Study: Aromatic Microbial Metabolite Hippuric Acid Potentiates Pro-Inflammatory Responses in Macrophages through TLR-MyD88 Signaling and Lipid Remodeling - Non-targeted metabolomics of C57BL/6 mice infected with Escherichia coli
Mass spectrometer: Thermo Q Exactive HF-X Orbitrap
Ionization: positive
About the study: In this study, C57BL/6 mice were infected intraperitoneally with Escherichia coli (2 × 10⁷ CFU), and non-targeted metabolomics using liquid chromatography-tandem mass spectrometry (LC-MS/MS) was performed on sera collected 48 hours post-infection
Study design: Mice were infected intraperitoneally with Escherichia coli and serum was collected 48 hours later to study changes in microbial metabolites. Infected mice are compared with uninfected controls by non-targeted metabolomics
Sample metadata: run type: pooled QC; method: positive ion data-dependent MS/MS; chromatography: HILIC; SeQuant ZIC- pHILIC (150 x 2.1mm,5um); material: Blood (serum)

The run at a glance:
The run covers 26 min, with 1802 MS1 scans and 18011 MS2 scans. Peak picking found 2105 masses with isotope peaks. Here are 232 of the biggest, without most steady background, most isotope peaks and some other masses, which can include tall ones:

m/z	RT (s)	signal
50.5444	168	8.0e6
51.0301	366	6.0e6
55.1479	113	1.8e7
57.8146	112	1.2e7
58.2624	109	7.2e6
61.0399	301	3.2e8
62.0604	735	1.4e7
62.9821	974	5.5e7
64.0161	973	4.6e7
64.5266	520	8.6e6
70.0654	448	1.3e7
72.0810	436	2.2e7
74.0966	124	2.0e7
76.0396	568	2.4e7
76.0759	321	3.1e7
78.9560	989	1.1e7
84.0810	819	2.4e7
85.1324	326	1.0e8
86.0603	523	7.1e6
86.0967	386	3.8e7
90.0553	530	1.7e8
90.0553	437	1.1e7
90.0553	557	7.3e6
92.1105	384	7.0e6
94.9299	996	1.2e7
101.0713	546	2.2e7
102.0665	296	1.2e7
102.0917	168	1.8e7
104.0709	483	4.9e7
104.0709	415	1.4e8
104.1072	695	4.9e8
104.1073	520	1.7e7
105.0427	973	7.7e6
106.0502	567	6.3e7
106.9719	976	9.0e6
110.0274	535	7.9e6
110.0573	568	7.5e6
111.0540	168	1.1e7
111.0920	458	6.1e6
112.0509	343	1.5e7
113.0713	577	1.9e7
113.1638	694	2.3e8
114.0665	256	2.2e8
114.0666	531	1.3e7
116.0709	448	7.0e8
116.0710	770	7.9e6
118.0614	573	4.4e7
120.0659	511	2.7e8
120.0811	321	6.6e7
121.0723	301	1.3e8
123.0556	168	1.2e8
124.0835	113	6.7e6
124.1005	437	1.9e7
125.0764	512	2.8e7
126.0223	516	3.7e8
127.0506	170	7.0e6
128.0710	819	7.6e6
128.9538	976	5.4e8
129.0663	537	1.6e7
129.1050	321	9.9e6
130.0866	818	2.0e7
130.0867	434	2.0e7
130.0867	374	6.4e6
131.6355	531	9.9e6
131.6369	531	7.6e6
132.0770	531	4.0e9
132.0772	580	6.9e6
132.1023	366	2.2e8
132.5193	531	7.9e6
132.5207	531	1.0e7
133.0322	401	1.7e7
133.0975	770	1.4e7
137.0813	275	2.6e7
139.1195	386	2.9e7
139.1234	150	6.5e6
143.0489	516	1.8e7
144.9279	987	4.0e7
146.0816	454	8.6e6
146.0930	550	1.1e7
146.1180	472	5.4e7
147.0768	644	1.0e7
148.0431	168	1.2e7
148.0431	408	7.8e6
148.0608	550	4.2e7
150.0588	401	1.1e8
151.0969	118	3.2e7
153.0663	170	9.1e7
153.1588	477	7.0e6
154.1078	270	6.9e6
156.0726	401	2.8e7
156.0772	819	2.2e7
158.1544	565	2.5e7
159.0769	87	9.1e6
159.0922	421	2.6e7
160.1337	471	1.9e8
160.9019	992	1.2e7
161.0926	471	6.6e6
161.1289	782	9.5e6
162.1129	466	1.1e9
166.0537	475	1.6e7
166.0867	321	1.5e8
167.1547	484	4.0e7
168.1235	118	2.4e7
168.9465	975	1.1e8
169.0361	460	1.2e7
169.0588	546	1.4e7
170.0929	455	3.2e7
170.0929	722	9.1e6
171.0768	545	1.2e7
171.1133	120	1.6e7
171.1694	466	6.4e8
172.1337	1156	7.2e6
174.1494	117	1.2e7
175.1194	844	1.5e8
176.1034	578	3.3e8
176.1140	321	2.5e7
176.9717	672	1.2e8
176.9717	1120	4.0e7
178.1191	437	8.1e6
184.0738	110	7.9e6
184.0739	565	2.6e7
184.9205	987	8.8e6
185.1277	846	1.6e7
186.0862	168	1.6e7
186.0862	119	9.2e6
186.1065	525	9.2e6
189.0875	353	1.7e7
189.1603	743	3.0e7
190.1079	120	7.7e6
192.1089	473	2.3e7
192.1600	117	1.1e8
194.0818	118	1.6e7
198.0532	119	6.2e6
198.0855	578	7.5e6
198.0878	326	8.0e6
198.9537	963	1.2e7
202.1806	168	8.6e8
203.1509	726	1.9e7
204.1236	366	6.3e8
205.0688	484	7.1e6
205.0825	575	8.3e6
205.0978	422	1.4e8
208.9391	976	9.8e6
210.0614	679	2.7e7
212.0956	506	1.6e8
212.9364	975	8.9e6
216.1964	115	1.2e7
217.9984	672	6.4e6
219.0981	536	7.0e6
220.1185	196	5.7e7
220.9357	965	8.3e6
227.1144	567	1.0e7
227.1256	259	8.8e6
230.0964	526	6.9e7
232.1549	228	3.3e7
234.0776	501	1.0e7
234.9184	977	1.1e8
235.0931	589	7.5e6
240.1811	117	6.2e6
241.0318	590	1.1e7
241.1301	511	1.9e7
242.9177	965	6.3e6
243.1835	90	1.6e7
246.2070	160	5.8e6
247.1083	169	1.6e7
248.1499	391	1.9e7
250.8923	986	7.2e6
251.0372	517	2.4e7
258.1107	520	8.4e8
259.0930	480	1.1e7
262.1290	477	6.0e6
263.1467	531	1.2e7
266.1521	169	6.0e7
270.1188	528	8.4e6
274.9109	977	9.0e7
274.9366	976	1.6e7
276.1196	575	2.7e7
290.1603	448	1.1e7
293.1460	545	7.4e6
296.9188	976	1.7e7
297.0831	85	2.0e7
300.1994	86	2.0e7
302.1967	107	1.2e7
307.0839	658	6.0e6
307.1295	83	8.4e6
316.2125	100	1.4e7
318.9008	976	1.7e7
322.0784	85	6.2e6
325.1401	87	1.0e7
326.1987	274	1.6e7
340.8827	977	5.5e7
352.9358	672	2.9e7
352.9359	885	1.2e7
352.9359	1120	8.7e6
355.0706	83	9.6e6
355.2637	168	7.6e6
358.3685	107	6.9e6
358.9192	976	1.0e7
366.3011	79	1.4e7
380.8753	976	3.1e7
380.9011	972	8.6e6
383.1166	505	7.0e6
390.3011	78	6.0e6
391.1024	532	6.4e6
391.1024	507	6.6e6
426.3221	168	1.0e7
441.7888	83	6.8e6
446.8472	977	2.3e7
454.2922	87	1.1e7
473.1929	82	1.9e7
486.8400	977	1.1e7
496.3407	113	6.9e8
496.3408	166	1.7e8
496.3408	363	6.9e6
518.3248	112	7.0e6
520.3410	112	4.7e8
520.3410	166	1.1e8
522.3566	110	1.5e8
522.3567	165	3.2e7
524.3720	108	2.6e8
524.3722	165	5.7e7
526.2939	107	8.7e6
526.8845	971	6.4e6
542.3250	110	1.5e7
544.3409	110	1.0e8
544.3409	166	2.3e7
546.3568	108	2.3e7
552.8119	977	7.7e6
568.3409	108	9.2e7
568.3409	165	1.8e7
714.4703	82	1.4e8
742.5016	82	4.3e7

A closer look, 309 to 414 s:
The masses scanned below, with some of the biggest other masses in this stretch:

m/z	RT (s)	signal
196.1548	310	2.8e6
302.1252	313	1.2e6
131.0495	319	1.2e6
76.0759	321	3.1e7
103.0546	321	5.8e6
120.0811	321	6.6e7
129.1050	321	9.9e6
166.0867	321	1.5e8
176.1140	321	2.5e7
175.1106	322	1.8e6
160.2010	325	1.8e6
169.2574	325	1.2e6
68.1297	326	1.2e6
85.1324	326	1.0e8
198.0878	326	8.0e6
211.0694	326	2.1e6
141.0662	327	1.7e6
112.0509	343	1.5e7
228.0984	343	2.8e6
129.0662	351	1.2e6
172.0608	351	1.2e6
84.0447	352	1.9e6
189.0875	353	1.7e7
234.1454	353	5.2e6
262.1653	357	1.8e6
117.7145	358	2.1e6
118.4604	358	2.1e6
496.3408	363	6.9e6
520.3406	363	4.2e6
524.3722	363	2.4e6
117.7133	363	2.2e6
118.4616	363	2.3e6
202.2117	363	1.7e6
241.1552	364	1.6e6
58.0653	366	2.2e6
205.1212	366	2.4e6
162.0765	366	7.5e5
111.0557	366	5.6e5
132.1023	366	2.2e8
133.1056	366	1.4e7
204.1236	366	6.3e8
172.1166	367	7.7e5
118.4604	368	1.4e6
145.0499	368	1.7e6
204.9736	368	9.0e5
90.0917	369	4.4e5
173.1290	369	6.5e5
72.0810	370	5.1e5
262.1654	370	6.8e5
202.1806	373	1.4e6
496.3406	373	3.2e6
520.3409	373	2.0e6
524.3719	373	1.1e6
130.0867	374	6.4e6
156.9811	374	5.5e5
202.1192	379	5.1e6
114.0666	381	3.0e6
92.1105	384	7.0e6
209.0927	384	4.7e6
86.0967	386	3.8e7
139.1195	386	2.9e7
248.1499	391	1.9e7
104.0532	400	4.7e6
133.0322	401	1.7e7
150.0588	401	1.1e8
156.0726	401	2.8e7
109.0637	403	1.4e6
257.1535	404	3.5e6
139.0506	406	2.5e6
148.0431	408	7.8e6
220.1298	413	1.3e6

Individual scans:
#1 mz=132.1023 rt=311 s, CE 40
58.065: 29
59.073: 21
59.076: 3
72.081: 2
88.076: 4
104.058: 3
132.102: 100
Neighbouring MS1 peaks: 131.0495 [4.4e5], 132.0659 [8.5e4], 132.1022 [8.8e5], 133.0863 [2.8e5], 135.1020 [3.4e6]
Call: Composition C6H14NO2+; not identified further. Confidence 1.00.
Peak formulas, by exact mass:
- 132.102: precursor
- 88.076: C4H10NO+ (C2H4O lost)
- 72.081: C4H10N+ (C2H4O2 lost)
- 58.065: C3H8N+ (C3H6O2 lost)

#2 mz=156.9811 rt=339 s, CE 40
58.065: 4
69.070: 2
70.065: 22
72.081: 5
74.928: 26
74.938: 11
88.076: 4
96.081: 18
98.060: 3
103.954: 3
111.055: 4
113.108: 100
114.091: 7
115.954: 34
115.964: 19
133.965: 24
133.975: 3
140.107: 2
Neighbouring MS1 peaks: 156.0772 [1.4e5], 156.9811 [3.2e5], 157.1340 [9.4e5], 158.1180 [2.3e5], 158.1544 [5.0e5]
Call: No annotation. The spectrum may be mixed.

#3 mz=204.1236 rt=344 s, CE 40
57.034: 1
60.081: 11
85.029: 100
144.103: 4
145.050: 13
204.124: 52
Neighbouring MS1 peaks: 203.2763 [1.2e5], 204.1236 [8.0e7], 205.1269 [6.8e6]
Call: Composition C9H18NO4+; not identified further. Confidence 1.00.
Peak formulas, by exact mass:
- 204.124: precursor
- 145.050: C6H9O4+ (C3H9N lost)
- 85.029: C4H5O2+ (C5H13NO2 lost)
- 60.081: C3H10N+ (C6H8O4 lost)

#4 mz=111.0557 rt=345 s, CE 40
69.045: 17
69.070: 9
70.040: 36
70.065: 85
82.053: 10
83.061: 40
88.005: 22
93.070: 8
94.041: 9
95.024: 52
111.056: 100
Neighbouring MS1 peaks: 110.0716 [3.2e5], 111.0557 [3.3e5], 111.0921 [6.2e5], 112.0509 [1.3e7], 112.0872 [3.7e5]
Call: Likely formula C5H6N2O ([M+H]+, ion C5H7N2O+). The spectrum may be mixed.

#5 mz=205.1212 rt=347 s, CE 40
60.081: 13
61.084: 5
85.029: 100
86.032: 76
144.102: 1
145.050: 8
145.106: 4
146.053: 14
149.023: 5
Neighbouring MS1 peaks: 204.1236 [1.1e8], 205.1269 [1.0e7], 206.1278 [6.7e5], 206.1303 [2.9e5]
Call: Low-mass fragments fit 85.029 C4H5O2+, 60.081 C3H10N+. Often a marker: 85.029 (the acylcarnitine marker); isomers are possible. The spectrum may be mixed.

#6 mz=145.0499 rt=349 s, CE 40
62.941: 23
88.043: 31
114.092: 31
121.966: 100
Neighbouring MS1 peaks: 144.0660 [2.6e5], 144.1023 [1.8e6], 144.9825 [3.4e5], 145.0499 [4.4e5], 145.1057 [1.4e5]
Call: Appears at about the same time as scan 3, which has this ion among its fragments, so it may be a piece formed before the scan. Without that clue: Composition C6H9O4+; not identified further. Possibly formed in the source. The spectrum may be mixed.

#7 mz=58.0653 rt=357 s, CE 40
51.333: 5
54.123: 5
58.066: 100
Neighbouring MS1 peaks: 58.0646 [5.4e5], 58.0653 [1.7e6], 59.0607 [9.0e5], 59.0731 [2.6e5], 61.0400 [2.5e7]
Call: This mass peaks at the same time as that of scan 1, whose fragments include this mass, so it may be a piece broken off in the ion source. Going by this scan only: Composition C3H8N+; not identified further. This scan alone may not settle the call.

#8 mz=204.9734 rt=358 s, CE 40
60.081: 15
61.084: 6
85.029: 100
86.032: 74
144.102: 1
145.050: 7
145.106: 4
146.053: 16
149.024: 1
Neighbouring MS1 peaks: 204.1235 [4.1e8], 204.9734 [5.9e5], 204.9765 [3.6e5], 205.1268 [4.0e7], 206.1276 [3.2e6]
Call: Unassigned. The spectrum may be mixed.

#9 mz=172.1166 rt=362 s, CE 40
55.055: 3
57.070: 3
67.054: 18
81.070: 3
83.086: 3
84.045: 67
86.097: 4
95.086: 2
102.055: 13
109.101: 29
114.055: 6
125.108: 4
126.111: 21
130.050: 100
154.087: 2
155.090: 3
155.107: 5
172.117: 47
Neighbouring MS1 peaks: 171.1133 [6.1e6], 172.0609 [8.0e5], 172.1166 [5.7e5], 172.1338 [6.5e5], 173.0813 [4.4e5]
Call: Low-mass fragments fit 109.101 C8H13+, 67.054 C5H7+. The spectrum may be mixed.

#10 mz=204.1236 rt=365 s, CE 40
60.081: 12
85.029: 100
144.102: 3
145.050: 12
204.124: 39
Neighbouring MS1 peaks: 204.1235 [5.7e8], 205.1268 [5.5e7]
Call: Composition C9H18NO4+; not identified further. Confidence 1.00.
Peak formulas, by exact mass:
- 204.124: precursor
- 145.050: C6H9O4+ (C3H9N lost)
- 85.029: C4H5O2+ (C5H13NO2 lost)
- 60.081: C3H10N+ (C6H8O4 lost)

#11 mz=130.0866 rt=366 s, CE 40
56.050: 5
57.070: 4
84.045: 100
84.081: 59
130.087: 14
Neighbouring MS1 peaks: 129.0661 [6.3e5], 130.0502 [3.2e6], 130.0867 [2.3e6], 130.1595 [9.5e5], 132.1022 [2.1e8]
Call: Likely formula C6H11NO2 ([M+H]+, ion C6H12NO2+). Confidence 0.98.
Peak formulas, by exact mass:
- 130.087: precursor
- 84.081: C5H10N+ (CH2O2 lost)
- 84.045: C4H6NO+ (C2H6O lost)
- 57.070: C4H9+ (C2H3NO2 lost)
- 56.050: C3H6N+ (C3H6O2 lost)
Possible structures for C6H11NO2 [M+H]+ (probability):
- Pipecolic acid, O=C(O)C1CCCCN1, p=0.50
- something else, p=0.50

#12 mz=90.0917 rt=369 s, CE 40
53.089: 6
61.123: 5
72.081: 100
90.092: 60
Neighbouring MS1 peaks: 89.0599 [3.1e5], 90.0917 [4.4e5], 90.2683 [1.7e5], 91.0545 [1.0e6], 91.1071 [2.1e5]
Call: [M+H]+ of C4H11NO, probably Dimethylethanolamine, CN(C)CCO. This scan alone may not settle the call. Confidence 0.72.
Peak formulas, by exact mass:
- 90.092: precursor
- 72.081: C4H10N+ (H2O lost)
Possible structures for C4H11NO [M+H]+ (probability):
- Dimethylethanolamine, CN(C)CCO, p=0.72
- something else, p=0.28

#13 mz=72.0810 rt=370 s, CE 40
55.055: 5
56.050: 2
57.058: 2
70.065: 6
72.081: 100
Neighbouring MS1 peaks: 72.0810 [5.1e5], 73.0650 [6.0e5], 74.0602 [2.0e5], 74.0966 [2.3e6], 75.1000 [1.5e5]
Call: Composition C4H10N+; not identified further. Confidence 1.00.
Peak formulas, by exact mass:
- 72.081: precursor
- 56.050: C3H6N+ (CH4 lost)
- 55.055: C4H7+ (NH3 lost)

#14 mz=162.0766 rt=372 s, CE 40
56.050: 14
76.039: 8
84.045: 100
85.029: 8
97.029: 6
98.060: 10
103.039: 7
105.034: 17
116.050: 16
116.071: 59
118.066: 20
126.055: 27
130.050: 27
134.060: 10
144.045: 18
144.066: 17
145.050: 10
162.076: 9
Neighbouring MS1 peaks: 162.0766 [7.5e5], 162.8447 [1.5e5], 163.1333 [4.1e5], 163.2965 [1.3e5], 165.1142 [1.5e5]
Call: [M+H]+ of C6H11NO4. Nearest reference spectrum Glutamic acid gamma methyl ester, NC(CCC(=O)OC)C(=O)O; the fit is partial, so an isomer is as likely.
Peak formulas, by exact mass:
- 162.076: precursor
- 145.050: C6H9O4+ (NH3 lost)
- 144.066: C6H10NO3+ (H2O lost)
- 130.050: C5H8NO3+ (CH4O lost)
- 116.071: C5H10NO2+ (CH2O2 lost)
- 103.039: C4H7O3+ (C2H5NO lost)
- 98.060: C5H8NO+ (CH2O2 + H2O lost)
- 85.029: C4H5O2+ (C2H7NO2 lost)
- 84.045: C4H6NO+ (C2H6O3 lost)
- 56.050: C3H6N+ (C3H6O4 lost)

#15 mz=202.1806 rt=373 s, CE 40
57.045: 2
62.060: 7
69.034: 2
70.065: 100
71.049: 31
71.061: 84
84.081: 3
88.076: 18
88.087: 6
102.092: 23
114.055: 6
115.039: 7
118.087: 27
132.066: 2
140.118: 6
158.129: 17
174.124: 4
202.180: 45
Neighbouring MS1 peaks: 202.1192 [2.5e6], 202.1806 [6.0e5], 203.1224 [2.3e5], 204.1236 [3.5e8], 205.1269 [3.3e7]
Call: Composition C11H24NO2+; not identified further. Confidence 0.99.
Peak formulas, by exact mass:
- 202.180: precursor
- 118.087: C5H12NO2+ (C6H12 lost)
- 102.092: C5H12NO+ (C6H12O lost)
- 88.076: C4H10NO+ (C7H14O lost)
- 71.049: C4H7O+ (C7H17NO lost)
- 70.065: C4H8N+ (C7H16O2 lost)
- 62.060: C2H8NO+ (C9H16O lost)

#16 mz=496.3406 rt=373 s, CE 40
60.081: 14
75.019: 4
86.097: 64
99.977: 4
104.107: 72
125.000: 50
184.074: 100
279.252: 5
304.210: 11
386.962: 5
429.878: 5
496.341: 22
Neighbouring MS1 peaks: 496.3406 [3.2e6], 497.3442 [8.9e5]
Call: [M+H]+ of LPC 16:0, C24H50NO7P (rule-based lipid annotation). Branching and the place of the chain on the backbone are not determined.
Peak formulas, by exact mass:
- 496.341: precursor
- 184.074: C5H15NO4P+
- 125.000: C2H6O4P+
- 104.107: C5H14NO+
- 86.097: C5H12N+
- 60.081: C3H10N+

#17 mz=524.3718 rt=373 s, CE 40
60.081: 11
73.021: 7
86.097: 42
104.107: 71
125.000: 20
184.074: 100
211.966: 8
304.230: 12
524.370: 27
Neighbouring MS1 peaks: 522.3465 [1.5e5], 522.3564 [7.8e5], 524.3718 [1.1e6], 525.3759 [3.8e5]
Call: Fragments are those of a lysophosphatidylcholine. Mass fits LPC 18:0, C26H54NO7P, as [M+H]+. The spectrum gives chain length, not branching or attachment site.
Peak formulas, by exact mass:
- 524.370: precursor
- 184.074: C5H15NO4P+
- 125.000: C2H6O4P+
- 104.107: C5H14NO+
- 86.097: C5H12N+
- 60.081: C3H10N+

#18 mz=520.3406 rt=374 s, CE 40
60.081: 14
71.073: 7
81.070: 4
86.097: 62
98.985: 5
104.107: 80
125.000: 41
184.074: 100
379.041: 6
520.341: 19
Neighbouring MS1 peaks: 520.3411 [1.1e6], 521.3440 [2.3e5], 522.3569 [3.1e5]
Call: Level 3: LPC 18:2 | C26H50NO7P | [M+H]+. Double-bond position and branching are not determined.
Peak formulas, by exact mass:
- 520.341: precursor
- 184.074: C5H15NO4P+
- 125.000: C2H6O4P+
- 104.107: C5H14NO+
- 98.985: H4O4P+
- 86.097: C5H12N+
- 81.070: C6H9+
- 60.081: C3H10N+

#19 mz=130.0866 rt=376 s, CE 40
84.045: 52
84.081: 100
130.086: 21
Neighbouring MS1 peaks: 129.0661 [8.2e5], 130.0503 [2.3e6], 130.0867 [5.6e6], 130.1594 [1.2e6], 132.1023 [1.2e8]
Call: Likely formula C6H11NO2 ([M+H]+, ion C6H12NO2+). Confidence 0.92. Likely class: Carboxylic acids and derivatives.
Peak formulas, by exact mass:
- 130.086: precursor
- 84.081: C5H10N+ (CH2O2 lost)
- 84.045: C4H6NO+ (C2H6O lost)
Possible structures for C6H11NO2 [M+H]+ (probability):
- Pipecolic acid, O=C(O)C1CCCCN1, p=0.19
- N-Methyl-L-proline, CN1CCCC1C(=O)O, p=0.05
- cycloleucine, NC1(C(=O)O)CCCC1, p=0.03
- something else, p=0.73

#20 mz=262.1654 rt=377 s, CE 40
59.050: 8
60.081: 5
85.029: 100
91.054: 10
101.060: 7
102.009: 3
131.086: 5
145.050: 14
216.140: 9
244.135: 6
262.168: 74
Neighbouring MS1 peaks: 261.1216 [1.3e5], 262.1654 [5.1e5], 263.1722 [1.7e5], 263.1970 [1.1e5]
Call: [M+H]+ of CAR 5:0;O, C12H23NO5 (rule-based lipid annotation).
Peak formulas, by exact mass:
- 262.168: precursor
- 145.050: C6H9O4+ (C6H15NO lost)
- 131.086: C10H11+
- 101.060: C5H9O2+ (C7H15NO3 lost)
- 91.054: C7H7+
- 85.029: C4H5O2+ (C8H19NO3 lost)
- 60.081: C3H10N+
- 59.050: C3H7O+

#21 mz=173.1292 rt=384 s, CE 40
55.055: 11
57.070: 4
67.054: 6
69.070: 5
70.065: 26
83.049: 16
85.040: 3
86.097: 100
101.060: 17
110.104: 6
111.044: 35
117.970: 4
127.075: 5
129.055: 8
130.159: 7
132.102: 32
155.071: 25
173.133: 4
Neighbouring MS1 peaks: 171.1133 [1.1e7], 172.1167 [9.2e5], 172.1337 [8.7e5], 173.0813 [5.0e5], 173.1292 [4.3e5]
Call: Composition C8H17N2O2+; not identified further. Confidence 0.97.
Peak formulas, by exact mass:
- 132.102: C6H14NO2+ (C2H3N lost)
- 127.075: C7H11O2+ (CH6N2 lost)
- 101.060: C5H9O2+ (C3H8N2 lost)
- 86.097: C5H12N+ (C3H5NO2 lost)
- 83.049: C5H7O+ (C3H10N2O lost)
- 70.065: C4H8N+ (C4H9NO2 lost)
- 69.070: C5H9+ (C3H8N2O2 lost)
- 67.054: C5H7+ (C3H10N2O2 lost)
- 55.055: C4H7+ (C4H10N2O2 lost)

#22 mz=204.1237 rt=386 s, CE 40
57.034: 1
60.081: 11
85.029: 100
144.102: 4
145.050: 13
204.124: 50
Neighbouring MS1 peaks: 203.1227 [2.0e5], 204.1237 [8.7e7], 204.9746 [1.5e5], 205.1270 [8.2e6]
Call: Composition C9H18NO4+; not identified further. Confidence 1.00.
Peak formulas, by exact mass:
- 204.124: precursor
- 145.050: C6H9O4+ (C3H9N lost)
- 85.029: C4H5O2+ (C5H13NO2 lost)
- 60.081: C3H10N+ (C6H8O4 lost)

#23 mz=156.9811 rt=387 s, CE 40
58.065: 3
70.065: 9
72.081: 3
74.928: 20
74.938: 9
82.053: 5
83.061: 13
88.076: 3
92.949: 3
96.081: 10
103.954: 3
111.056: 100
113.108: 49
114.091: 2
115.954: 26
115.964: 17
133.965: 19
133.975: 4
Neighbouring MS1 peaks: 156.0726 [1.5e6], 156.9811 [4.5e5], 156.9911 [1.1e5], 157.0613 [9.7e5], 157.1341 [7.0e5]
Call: Unassigned. The spectrum may be mixed.

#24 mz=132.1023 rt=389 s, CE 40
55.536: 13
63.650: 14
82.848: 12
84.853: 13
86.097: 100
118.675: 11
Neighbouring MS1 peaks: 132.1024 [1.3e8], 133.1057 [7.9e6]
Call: Likely formula C6H13NO2 ([M+H]+, ion C6H14NO2+). Confidence 0.73. Likely class: Carboxylic acids and derivatives. This scan alone may not settle the call.
Peak formulas, by exact mass:
- 86.097: C5H12N+ (CH2O2 lost)

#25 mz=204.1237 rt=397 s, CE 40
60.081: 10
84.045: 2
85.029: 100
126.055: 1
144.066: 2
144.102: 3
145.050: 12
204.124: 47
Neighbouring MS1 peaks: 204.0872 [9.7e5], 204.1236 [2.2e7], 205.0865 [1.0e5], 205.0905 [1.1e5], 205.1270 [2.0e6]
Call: Composition C9H18NO4+; not identified further. Confidence 1.00.
Peak formulas, by exact mass:
- 204.124: precursor
- 145.050: C6H9O4+ (C3H9N lost)
- 85.029: C4H5O2+ (C5H13NO2 lost)
- 60.081: C3H10N+ (C6H8O4 lost)

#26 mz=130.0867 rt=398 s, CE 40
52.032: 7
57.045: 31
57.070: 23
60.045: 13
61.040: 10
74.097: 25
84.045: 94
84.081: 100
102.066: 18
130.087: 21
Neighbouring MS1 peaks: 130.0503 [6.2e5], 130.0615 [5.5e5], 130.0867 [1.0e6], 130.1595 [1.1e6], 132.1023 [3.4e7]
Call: [M+H]+ of C6H11NO2; best candidate, uncertain: cycloleucine, NC1(C(=O)O)CCCC1. Confidence 0.52. The spectrum may be mixed.
Peak formulas, by exact mass:
- 130.087: precursor
- 84.081: C5H10N+ (CH2O2 lost)
- 84.045: C4H6NO+ (C2H6O lost)
- 74.097: C4H12N+ (C2O2 lost)
- 60.045: C2H6NO+ (C4H6O lost)
- 57.070: C4H9+ (C2H3NO2 lost)
Possible structures for C6H11NO2 [M+H]+ (probability):
- cycloleucine, NC1(C(=O)O)CCCC1, p=0.52
- something else, p=0.48

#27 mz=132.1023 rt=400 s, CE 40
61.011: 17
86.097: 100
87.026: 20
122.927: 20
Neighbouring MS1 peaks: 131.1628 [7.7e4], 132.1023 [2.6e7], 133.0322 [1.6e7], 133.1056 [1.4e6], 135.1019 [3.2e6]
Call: Likely formula C6H13NO2 ([M+H]+, ion C6H14NO2+). Confidence 0.86.
Peak formulas, by exact mass:
- 86.097: C5H12N+ (CH2O2 lost)

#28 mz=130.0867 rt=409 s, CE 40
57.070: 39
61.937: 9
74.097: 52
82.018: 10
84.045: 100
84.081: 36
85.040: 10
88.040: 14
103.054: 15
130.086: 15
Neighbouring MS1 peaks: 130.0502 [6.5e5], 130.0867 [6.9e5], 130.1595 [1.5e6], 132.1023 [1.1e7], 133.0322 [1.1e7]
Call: Likely formula C6H11NO2 ([M+H]+, ion C6H12NO2+). Confidence 0.90.
Peak formulas, by exact mass:
- 130.086: precursor
- 88.040: C3H6NO2+ (C3H6 lost)
- 84.081: C5H10N+ (CH2O2 lost)
- 84.045: C4H6NO+ (C2H6O lost)
- 74.097: C4H12N+ (C2O2 lost)
- 57.070: C4H9+ (C2H3NO2 lost)
Possible structures for C6H11NO2 [M+H]+ (probability):
- Pipecolic acid, O=C(O)C1CCCCN1, p=0.20
- cycloleucine, NC1(C(=O)O)CCCC1, p=0.04
- 2-imino-3-methylpentanoic acid, CCC(C)C(=N)C(=O)O, p=0.04
- N-(2-methylpropyl)-2-oxoacetamide, CC(C)CNC(=O)C=O, p=0.03
- something else, p=0.69

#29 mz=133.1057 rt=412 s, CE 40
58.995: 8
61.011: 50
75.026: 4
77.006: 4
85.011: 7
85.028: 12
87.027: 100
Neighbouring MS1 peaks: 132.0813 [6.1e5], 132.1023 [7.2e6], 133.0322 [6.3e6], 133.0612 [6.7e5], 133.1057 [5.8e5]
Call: Ion formula probably C6H14NO2+. What was isolated is the M+1 isotope of that ion. The spectrum may be mixed.

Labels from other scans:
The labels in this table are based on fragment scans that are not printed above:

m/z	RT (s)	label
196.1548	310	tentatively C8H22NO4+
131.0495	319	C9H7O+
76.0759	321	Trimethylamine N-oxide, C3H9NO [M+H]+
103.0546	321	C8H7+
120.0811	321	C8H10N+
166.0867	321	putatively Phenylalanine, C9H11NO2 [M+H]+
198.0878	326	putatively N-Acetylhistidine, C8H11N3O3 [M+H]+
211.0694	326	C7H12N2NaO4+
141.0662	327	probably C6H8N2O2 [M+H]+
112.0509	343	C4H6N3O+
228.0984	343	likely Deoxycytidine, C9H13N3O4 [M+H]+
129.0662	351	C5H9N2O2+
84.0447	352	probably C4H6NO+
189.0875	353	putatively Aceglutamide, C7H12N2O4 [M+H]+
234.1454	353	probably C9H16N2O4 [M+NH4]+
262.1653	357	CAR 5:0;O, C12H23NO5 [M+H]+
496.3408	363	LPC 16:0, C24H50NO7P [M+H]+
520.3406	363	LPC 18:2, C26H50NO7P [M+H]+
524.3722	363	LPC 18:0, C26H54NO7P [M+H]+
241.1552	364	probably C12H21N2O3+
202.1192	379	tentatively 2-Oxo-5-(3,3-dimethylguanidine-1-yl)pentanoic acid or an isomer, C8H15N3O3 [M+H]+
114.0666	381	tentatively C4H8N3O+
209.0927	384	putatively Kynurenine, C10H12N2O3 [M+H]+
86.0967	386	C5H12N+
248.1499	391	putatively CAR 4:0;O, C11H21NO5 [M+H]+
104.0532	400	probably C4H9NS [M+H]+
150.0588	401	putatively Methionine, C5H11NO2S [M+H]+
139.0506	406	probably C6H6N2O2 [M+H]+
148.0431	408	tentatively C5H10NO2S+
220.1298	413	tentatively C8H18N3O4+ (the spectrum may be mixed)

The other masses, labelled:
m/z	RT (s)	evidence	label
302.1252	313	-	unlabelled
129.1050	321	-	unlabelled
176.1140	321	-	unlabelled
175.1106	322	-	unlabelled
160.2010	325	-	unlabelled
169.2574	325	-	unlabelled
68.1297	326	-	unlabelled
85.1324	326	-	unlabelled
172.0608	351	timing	probably [M+H-NH3]+ of the molecule that gives 189.0875 (putatively Aceglutamide)
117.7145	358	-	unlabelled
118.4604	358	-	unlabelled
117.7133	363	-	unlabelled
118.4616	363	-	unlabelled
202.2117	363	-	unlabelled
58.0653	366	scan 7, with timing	C3H8N+, probably an in-source fragment of the molecule that gives 132.1023 (C6H13NO2)
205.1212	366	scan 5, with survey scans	probably an isotope peak of 204.1236
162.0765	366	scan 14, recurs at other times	tentatively Glutamic acid gamma methyl ester or an isomer, C6H11NO4 [M+H]+ (perhaps background, or a peak's tail)
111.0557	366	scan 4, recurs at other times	probably C5H6N2O [M+H]+ (the spectrum may be mixed) (perhaps background, or a peak's tail)
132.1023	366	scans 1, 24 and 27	probably C6H13NO2 [M+H]+
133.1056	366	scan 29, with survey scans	probably an isotope peak of 132.1023
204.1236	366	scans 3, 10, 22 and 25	C9H18NO4+
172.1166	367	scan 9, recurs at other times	unlabelled (perhaps background, or a peak's tail)
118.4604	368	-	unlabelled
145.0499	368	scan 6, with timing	C6H9O4+, probably an in-source fragment of the molecule that gives 204.1236 (C9H18NO4+)
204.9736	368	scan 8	unlabelled
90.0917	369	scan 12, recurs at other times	likely Dimethylethanolamine, C4H11NO [M+H]+ (perhaps background, or a peak's tail)
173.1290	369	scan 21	C8H17N2O2+
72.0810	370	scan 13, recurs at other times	C4H10N+ (perhaps background, or a peak's tail)
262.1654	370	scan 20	CAR 5:0;O, C12H23NO5 [M+H]+
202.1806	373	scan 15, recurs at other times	C11H24NO2+ (perhaps background, or a peak's tail)
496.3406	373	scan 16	LPC 16:0, C24H50NO7P [M+H]+
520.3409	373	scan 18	LPC 18:2, C26H50NO7P [M+H]+
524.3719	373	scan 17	LPC 18:0, C26H54NO7P [M+H]+
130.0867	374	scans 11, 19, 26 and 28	tentatively cycloleucine, C6H11NO2 [M+H]+ (the spectrum may be mixed)
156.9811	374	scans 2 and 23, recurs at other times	unlabelled (perhaps background, or a peak's tail)
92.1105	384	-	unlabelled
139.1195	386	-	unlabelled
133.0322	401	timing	probably [M+H-NH3]+ of the molecule that gives 150.0588 (putatively Methionine)
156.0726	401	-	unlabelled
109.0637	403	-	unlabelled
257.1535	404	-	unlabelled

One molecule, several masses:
- At 353 s, 2 masses probably come from one molecule, putatively Aceglutamide (C7H12N2O4): 189.0875 [M+H]+ and 172.0608 [M+H-NH3]+.
- At 366 s, 2 masses probably come from one molecule, C6H13NO2: 132.1023 [M+H]+ and 58.0653 fragment.
- At 401 s, 2 masses probably come from one molecule, putatively Methionine (C5H11NO2S): 150.0588 [M+H]+ and 133.0322 [M+H-NH3]+.